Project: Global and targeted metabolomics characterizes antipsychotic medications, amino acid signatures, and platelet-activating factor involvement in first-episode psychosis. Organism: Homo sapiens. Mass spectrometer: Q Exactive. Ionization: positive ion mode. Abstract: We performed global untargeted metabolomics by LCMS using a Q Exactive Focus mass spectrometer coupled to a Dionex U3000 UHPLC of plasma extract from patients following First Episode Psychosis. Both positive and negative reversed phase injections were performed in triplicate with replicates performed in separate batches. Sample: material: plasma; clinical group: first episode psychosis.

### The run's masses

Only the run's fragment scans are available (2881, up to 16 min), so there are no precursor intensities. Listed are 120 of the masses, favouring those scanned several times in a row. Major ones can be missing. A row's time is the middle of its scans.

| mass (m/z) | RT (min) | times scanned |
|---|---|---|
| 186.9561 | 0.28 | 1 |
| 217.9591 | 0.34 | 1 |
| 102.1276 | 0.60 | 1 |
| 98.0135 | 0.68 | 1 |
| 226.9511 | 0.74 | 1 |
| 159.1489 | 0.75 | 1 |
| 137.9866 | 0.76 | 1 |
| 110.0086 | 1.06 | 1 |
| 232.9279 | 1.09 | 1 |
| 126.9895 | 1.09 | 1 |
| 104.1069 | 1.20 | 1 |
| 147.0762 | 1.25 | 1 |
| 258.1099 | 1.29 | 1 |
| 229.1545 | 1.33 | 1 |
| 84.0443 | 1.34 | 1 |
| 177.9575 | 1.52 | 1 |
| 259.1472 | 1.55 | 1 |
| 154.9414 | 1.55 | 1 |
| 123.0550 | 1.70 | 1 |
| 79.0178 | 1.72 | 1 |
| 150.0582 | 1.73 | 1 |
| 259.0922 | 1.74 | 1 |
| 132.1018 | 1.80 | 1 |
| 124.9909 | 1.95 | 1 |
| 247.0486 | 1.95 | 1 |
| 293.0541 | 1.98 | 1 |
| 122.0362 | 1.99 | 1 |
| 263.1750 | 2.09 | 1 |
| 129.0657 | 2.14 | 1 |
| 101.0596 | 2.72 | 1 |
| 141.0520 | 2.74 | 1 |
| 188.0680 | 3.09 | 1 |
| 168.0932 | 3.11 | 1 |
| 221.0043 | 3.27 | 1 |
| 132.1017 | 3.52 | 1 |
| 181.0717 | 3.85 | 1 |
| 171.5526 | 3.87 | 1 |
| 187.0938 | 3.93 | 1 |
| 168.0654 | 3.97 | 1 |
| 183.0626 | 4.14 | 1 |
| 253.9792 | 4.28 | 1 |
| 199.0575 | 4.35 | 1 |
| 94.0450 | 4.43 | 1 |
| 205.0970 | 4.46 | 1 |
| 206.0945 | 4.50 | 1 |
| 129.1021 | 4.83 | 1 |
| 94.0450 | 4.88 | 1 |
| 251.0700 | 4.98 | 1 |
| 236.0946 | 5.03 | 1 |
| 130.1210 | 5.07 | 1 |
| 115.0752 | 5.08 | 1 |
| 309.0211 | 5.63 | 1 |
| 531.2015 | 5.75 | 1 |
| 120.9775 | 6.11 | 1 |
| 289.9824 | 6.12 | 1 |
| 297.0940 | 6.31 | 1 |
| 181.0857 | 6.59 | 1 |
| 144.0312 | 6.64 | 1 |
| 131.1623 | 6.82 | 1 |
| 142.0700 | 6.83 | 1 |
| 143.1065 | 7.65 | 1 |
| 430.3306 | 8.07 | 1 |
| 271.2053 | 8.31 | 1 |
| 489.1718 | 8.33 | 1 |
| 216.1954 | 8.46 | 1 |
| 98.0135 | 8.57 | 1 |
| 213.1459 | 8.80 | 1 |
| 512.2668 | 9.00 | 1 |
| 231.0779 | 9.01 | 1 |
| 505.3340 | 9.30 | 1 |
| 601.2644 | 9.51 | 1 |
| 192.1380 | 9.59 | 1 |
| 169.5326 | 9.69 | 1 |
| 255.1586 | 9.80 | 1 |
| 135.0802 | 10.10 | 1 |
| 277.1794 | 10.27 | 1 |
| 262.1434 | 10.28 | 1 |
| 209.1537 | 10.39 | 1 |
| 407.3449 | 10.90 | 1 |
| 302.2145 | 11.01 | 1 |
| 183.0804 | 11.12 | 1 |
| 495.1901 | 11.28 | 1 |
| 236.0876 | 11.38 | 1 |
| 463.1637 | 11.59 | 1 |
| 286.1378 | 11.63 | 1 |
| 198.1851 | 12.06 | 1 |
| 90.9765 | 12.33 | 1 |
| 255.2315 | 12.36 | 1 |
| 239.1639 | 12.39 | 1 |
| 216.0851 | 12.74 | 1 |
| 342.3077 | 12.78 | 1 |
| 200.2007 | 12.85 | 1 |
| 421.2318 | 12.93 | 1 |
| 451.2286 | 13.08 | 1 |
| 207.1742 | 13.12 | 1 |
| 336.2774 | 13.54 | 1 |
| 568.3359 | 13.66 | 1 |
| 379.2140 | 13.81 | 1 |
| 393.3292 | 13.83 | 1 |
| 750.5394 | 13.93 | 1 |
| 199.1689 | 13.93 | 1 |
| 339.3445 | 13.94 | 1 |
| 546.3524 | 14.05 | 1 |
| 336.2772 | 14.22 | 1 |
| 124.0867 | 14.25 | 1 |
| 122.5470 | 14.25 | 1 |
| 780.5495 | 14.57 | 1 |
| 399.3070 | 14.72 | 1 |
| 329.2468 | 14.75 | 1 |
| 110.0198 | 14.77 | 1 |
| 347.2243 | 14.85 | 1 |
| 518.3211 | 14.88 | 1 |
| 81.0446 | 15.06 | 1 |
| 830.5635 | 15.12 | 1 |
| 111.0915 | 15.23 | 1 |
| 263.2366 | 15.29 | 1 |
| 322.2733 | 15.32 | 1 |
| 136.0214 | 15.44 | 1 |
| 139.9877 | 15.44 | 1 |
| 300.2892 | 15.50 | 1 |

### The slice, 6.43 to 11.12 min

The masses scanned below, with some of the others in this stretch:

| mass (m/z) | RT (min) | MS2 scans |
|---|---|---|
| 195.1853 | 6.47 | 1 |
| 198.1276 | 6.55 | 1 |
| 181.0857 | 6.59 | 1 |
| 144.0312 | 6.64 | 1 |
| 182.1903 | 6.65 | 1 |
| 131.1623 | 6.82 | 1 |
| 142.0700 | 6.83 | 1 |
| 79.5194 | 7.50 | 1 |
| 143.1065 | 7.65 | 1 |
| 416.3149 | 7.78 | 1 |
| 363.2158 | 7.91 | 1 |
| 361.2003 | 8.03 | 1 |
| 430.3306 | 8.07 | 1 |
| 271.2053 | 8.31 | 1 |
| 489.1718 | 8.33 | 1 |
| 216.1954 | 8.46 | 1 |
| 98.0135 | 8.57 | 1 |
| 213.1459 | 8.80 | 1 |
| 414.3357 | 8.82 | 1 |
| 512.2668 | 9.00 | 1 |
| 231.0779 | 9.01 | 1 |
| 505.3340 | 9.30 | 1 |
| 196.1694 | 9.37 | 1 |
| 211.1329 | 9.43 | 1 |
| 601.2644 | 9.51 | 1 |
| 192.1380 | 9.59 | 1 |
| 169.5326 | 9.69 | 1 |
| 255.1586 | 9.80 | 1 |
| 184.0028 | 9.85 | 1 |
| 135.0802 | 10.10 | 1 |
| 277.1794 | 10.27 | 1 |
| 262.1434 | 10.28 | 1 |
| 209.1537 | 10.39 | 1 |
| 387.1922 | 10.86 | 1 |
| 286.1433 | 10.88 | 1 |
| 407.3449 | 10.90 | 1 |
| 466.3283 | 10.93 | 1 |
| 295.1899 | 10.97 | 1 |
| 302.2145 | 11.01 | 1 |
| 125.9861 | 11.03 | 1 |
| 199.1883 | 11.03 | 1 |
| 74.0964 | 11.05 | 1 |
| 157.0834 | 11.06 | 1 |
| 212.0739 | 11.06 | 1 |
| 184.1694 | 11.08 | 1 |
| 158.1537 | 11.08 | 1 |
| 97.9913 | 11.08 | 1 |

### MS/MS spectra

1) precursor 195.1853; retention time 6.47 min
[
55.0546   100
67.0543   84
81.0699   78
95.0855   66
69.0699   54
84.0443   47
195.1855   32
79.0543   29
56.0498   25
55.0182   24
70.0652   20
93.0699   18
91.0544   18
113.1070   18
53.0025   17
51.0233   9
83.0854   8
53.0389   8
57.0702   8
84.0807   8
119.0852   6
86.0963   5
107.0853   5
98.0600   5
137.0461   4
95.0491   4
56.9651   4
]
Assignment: Composition C12H23N2+; not identified further. Estimated probability 0.99. Likely class: Organonitrogen compounds.
Peak formulas, by exact mass: m/z 195.1855 precursor; m/z 113.1070 C6H13N2+ (loss of C6H10); m/z 107.0853 C8H11+ (loss of C4H12N2); m/z 95.0855 C7H11+ (loss of C5H12N2); m/z 93.0699 C7H9+ (loss of C5H14N2); m/z 91.0544 C7H7+; m/z 86.0963 C5H12N+ (loss of C7H11N); m/z 84.0807 C5H10N+ (loss of C7H13N); m/z 83.0854 C6H11+ (loss of C6H12N2); m/z 81.0699 C6H9+ (loss of C6H14N2); m/z 79.0543 C6H7+ (loss of C6H16N2); m/z 70.0652 C4H8N+ (loss of C8H15N); m/z 69.0699 C5H9+ (loss of C7H14N2); m/z 67.0543 C5H7+ (loss of C7H16N2); m/z 57.0702 C4H9+ (loss of C8H14N2); m/z 56.0498 C3H6N+ (loss of C9H17N); m/z 55.0546 C4H7+ (loss of C8H16N2); m/z 53.0389 C4H5+ (loss of C8H18N2); m/z 51.0233 C4H3+ (loss of C8H20N2)

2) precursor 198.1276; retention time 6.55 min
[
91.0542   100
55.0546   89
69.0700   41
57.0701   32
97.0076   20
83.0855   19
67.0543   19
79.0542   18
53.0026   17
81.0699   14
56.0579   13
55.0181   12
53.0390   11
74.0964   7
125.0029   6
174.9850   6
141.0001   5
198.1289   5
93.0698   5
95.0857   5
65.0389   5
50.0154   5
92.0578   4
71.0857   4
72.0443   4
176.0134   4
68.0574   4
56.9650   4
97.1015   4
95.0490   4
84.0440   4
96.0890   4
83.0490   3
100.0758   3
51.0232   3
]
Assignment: Composition C14H16N+; not identified further. Estimated probability 1.00.
Peak formulas, by exact mass: m/z 198.1289 precursor; m/z 95.0857 C7H11+ (loss of C7H5N); m/z 93.0698 C7H9+ (loss of C7H7N); m/z 91.0542 C7H7+ (loss of C7H9N); m/z 83.0855 C6H11+ (loss of C8H5N); m/z 81.0699 C6H9+ (loss of C8H7N); m/z 79.0542 C6H7+ (loss of C8H9N); m/z 71.0857 C5H11+ (loss of C9H5N); m/z 69.0700 C5H9+ (loss of C9H7N); m/z 67.0543 C5H7+ (loss of C9H9N); m/z 65.0389 C5H5+ (loss of C9H11N); m/z 57.0701 C4H9+ (loss of C10H7N); m/z 55.0546 C4H7+ (loss of C10H9N); m/z 53.0390 C4H5+ (loss of C10H11N)

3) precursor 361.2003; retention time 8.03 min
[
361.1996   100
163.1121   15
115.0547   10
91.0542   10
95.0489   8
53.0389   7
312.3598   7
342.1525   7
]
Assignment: Composition C21H29O5+; not identified further. Estimated probability 0.90.
Peak formulas, by exact mass: m/z 361.1996 precursor; m/z 163.1121 C11H15O+ (loss of C10H14O4); m/z 115.0547 C9H7+; m/z 95.0489 C6H7O+; m/z 91.0542 C7H7+; m/z 53.0389 C4H5+

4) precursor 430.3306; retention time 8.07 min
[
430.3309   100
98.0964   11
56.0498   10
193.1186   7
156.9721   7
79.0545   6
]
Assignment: Composition C27H44NO3+; not identified further. Estimated probability 0.91.
Peak formulas, by exact mass: m/z 430.3309 precursor; m/z 98.0964 C6H12N+; m/z 79.0545 C6H7+; m/z 56.0498 C3H6N+

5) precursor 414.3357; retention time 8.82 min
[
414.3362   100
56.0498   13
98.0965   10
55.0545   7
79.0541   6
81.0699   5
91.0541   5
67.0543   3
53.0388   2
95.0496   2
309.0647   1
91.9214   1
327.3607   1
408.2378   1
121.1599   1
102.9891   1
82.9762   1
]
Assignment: Ion C27H44NO2+, likely [M+H]+ of C27H43NO2; structure open. Estimated probability 0.91.
Peak formulas, by exact mass: m/z 414.3362 precursor; m/z 98.0965 C6H12N+; m/z 95.0496 C6H7O+; m/z 91.0541 C7H7+; m/z 81.0699 C6H9+; m/z 79.0541 C6H7+; m/z 67.0543 C5H7+; m/z 56.0498 C3H6N+; m/z 55.0545 C4H7+; m/z 53.0388 C4H5+
Possible structures for C27H43NO2 [M+H]+ (probability): Ebeiedinone, CC1CCC2C(C)C3CCC4C(CC5C4CC(=O)C4CC(O)CCC45C)C3CN2C1 (0.47); Isorubijervine, CC1CCC2C(C)C3C(CC4C5CC=C6CC(O)CCC6(C)C5CCC43CO)N2C1 (0.09); Etioline, CC1CCC(C(C)C2C(O)CC3C4CC=C5CC(O)CCC5(C)C4CCC32C)=NC1 (0.04); not listed (0.40)

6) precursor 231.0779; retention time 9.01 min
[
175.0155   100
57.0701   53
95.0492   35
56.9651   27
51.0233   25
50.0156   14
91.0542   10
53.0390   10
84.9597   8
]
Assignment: Ion C10H16O4P+, likely [M+H]+ of C10H15O4P; structure open. Estimated probability 0.97. Likely class: Organic phosphoric acids and derivatives.
Peak formulas, by exact mass: m/z 175.0155 C6H8O4P+ (loss of C4H8); m/z 95.0492 C6H7O+ (loss of C4H9O3P); m/z 91.0542 C7H7+ (loss of C3H9O4P); m/z 57.0701 C4H9+ (loss of C6H7O4P); m/z 53.0390 C4H5+ (loss of C6H11O4P); m/z 51.0233 C4H3+ (loss of C6H13O4P); m/z 50.0156 C4H2+•
Possible structures for C10H15O4P [M+H]+ (probability): (4-tert-butylphenyl) dihydrogen phosphate, CC(C)(C)c1ccc(OP(=O)(O)O)cc1 (0.07); (2-tert-butylphenyl) dihydrogen phosphate, CC(C)(C)c1ccccc1OP(=O)(O)O (0.04); not listed (0.89)

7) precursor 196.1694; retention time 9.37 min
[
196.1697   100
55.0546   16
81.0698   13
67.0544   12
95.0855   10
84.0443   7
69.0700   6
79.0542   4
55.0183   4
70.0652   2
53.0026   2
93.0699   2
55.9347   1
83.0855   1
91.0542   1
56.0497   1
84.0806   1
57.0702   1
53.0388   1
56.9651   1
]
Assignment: Ion C12H22NO+, likely [M+H]+ of C12H21NO; structure open. Estimated probability 0.75.
Peak formulas, by exact mass: m/z 196.1697 precursor; m/z 95.0855 C7H11+ (loss of C5H11NO); m/z 93.0699 C7H9+ (loss of C5H13NO); m/z 91.0542 C7H7+; m/z 84.0806 C5H10N+ (loss of C7H12O); m/z 84.0443 C4H6NO+ (loss of C8H16); m/z 83.0855 C6H11+ (loss of C6H11NO); m/z 81.0698 C6H9+ (loss of C6H13NO); m/z 79.0542 C6H7+ (loss of C6H15NO); m/z 70.0652 C4H8N+ (loss of C8H14O); m/z 69.0700 C5H9+ (loss of C7H13NO); m/z 67.0544 C5H7+ (loss of C7H15NO); m/z 57.0702 C4H9+ (loss of C8H13NO); m/z 56.0497 C3H6N+ (loss of C9H16O); m/z 55.0546 C4H7+ (loss of C8H15NO); m/z 55.0183 C3H3O+ (loss of C9H19N); m/z 53.0388 C4H5+ (loss of C8H17NO); m/z 53.0026 C3HO+ (loss of C9H21N)
Possible structures for C12H21NO [M+H]+ (probability): 5-[(E)-oct-1-enyl]pyrrolidin-2-one, CCCCCCC=CC1CCC(=O)N1 (0.17); not listed (0.83)

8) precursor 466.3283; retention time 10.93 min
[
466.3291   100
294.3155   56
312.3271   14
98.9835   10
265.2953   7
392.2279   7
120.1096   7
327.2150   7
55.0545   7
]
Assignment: Ion C23H49NO6P+, likely [M+H]+ of C23H48NO6P; structure open. Estimated probability 0.93. Likely class: Glycerophospholipids.
Peak formulas, by exact mass: m/z 466.3291 precursor; m/z 312.3271 C20H42NO+ (loss of C3H7O5P); m/z 294.3155 C20H40N+ (loss of C3H9O6P); m/z 98.9835 H4O4P+; m/z 55.0545 C4H7+
Possible structures for C23H48NO6P [M+H]+ (probability): CCCCCCCCC=CCCCCCCCCNCCOP(=O)(O)OCC(O)CO (in silico) (0.17); CCCCCCCCC=CCCCCCCCCC(CN)OP(=O)(O)OCC(O)CO (0.04); not listed (0.79)

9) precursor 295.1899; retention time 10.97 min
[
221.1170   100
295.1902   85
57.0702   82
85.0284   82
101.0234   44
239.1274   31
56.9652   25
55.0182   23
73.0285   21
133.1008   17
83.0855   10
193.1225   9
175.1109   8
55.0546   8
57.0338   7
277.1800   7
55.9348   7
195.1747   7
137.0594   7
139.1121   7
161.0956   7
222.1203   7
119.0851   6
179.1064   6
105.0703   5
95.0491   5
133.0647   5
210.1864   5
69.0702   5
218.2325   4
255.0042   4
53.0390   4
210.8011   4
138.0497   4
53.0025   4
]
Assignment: Ion C17H27O4+, likely [M+H]+ of C17H26O4; structure open. Estimated probability 0.84.
Peak formulas, by exact mass: m/z 295.1902 precursor; m/z 277.1800 C17H25O3+ (loss of H2O); m/z 239.1274 C13H19O4+ (loss of C4H8); m/z 221.1170 C13H17O3+ (loss of C4H10O); m/z 195.1747 C13H23O+ (loss of C4H4O3); m/z 193.1225 C12H17O2+ (loss of C5H10O2); m/z 179.1064 C11H15O2+ (loss of C6H12O2); m/z 175.1109 C12H15O+ (loss of C5H12O3); m/z 161.0956 C11H13O+ (loss of C6H14O3); m/z 139.1121 C9H15O+ (loss of C8H12O3); m/z 137.0594 C8H9O2+ (loss of C9H18O2); m/z 133.1008 C10H13+ (loss of C7H14O4); m/z 133.0647 C9H9O+ (loss of C8H18O3); m/z 119.0851 C9H11+ (loss of C8H16O4); m/z 105.0703 C8H9+ (loss of C9H18O4); m/z 101.0234 C4H5O3+ (loss of C13H22O); m/z 95.0491 C6H7O+; m/z 85.0284 C4H5O2+; m/z 83.0855 C6H11+; m/z 73.0285 C3H5O2+; m/z 69.0702 C5H9+; m/z 57.0702 C4H9+; m/z 57.0338 C3H5O+; m/z 55.0546 C4H7+; m/z 55.0182 C3H3O+; m/z 53.0390 C4H5+

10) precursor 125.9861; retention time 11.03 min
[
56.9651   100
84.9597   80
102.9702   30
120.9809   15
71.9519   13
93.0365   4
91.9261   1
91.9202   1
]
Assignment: Likely inorganic or metal-containing ion. Estimated probability 0.80.

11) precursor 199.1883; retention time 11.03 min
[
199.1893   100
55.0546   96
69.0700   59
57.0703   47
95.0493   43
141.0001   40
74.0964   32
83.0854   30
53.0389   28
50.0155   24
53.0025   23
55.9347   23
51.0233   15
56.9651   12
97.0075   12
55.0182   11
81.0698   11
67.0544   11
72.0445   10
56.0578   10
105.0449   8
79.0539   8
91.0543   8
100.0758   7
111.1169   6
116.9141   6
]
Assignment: Ion C12H24NO+, likely [M+H]+ of C12H23NO; structure open. What was isolated is the M+1 isotope of that ion. Estimated probability 0.92.

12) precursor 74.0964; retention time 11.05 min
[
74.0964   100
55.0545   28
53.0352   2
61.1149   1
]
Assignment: Tentative composition C4H12N+. A better scan would help confirm this.

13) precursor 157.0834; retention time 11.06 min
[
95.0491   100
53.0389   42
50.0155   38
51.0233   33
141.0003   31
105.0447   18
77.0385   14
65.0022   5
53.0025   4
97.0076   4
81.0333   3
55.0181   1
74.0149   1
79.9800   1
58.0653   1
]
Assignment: Ranked ion formulas (unconfirmed): C6H14NaO3+ 0.10. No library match.

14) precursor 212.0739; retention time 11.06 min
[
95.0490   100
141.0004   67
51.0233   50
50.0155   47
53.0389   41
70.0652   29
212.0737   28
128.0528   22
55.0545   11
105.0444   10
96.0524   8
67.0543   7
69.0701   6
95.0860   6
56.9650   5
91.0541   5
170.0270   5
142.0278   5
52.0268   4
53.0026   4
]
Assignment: Tentative composition C10H14NO2S+. Estimated probability 0.54.
Peak formulas, by exact mass: m/z 212.0737 precursor; m/z 170.0270 C7H8NO2S+ (loss of C3H6); m/z 141.0004 C6H5O2S+ (loss of C4H9N); m/z 128.0528 C6H10NS+ (loss of C4H4O2); m/z 95.0860 C7H11+ (loss of C3H3NO2S); m/z 95.0490 C6H7O+ (loss of C4H7NOS); m/z 91.0541 C7H7+ (loss of C3H7NO2S); m/z 70.0652 C4H8N+ (loss of C6H6O2S); m/z 69.0701 C5H9+ (loss of C5H5NO2S); m/z 67.0543 C5H7+ (loss of C5H7NO2S); m/z 55.0545 C4H7+ (loss of C6H7NO2S); m/z 53.0389 C4H5+ (loss of C6H9NO2S); m/z 53.0026 C3HO+ (loss of C7H13NOS); m/z 51.0233 C4H3+ (loss of C6H11NO2S); m/z 50.0155 C4H2+•
Possible structures for C10H13NO2S [M+H]+ (probability): 1-(benzenesulfonyl)pyrrolidine, O=S(=O)(c1ccccc1)N1CCCC1 (0.44); not listed (0.56)

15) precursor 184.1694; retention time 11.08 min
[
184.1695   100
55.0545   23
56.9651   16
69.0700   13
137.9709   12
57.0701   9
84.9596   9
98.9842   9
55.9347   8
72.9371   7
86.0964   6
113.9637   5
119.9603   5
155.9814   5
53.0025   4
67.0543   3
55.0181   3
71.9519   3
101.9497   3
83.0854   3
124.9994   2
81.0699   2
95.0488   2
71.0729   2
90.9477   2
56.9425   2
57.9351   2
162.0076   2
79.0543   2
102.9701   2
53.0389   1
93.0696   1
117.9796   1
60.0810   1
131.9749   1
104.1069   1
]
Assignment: Ion C11H22NO+, likely [M+H]+ of C11H21NO; structure open.

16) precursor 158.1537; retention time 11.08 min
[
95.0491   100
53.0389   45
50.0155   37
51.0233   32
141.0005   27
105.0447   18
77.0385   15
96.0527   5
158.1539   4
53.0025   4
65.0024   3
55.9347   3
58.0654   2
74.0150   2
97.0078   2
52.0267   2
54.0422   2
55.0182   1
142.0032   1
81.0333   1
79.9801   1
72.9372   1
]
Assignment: No confident formula. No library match.

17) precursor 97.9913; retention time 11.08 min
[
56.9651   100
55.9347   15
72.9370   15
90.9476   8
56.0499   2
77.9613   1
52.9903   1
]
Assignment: Likely inorganic or metal-containing ion. Estimated probability 0.80.

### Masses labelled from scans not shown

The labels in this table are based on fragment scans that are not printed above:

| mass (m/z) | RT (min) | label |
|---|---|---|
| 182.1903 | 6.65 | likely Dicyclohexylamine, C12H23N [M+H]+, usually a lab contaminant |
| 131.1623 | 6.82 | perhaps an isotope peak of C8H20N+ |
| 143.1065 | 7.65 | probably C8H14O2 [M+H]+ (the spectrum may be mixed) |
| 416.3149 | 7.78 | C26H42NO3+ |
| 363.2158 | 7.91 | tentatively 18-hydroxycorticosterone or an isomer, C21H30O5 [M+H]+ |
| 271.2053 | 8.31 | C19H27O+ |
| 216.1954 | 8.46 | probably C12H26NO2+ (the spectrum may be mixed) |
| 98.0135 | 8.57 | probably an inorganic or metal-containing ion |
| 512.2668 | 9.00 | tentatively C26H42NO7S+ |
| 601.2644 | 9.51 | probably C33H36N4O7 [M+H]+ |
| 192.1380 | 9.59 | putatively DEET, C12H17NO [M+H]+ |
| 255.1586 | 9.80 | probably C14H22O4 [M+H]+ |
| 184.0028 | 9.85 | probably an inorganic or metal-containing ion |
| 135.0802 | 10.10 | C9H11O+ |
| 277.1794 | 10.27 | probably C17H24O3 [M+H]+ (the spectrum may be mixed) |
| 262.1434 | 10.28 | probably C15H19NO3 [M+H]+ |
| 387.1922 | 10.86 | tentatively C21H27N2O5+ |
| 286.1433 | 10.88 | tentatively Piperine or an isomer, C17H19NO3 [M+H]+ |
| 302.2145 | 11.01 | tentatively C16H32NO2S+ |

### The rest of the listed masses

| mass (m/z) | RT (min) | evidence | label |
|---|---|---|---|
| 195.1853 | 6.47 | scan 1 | C12H23N2+ |
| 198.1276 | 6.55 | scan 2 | C14H16N+ |
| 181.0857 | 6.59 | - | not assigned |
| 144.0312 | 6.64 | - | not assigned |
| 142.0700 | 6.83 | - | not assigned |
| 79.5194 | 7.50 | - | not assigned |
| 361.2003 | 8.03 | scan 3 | C21H29O5+ |
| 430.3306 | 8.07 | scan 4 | C27H44NO3+ |
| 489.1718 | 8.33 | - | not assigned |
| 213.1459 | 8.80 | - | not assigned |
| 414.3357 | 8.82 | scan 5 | probably C27H43NO2 [M+H]+ |
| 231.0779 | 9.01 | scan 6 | probably C10H15O4P [M+H]+ |
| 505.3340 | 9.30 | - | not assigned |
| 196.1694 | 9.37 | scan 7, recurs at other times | probably C12H21NO [M+H]+ (perhaps background, or a peak's tail) |
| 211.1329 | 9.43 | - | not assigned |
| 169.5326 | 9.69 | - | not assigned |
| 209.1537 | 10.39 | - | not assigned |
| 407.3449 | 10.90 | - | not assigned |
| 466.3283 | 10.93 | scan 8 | probably C23H48NO6P [M+H]+ |
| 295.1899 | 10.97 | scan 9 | probably C17H26O4 [M+H]+ |
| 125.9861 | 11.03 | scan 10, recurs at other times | probably an inorganic or metal-containing ion (perhaps background, or a peak's tail) |
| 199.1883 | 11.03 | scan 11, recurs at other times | perhaps an isotope peak of C12H24NO+ (perhaps background, or a peak's tail) |
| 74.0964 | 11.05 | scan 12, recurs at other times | tentatively C4H12N+ (perhaps background, or a peak's tail) |
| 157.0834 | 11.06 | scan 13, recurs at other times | not assigned (perhaps background, or a peak's tail) |
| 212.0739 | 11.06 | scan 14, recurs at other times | tentatively C10H14NO2S+ (perhaps background, or a peak's tail) |
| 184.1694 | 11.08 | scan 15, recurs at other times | probably C11H21NO [M+H]+ (perhaps background, or a peak's tail) |
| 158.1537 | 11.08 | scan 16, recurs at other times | not assigned (perhaps background, or a peak's tail) |
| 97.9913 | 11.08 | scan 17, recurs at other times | probably an inorganic or metal-containing ion (perhaps background, or a peak's tail) |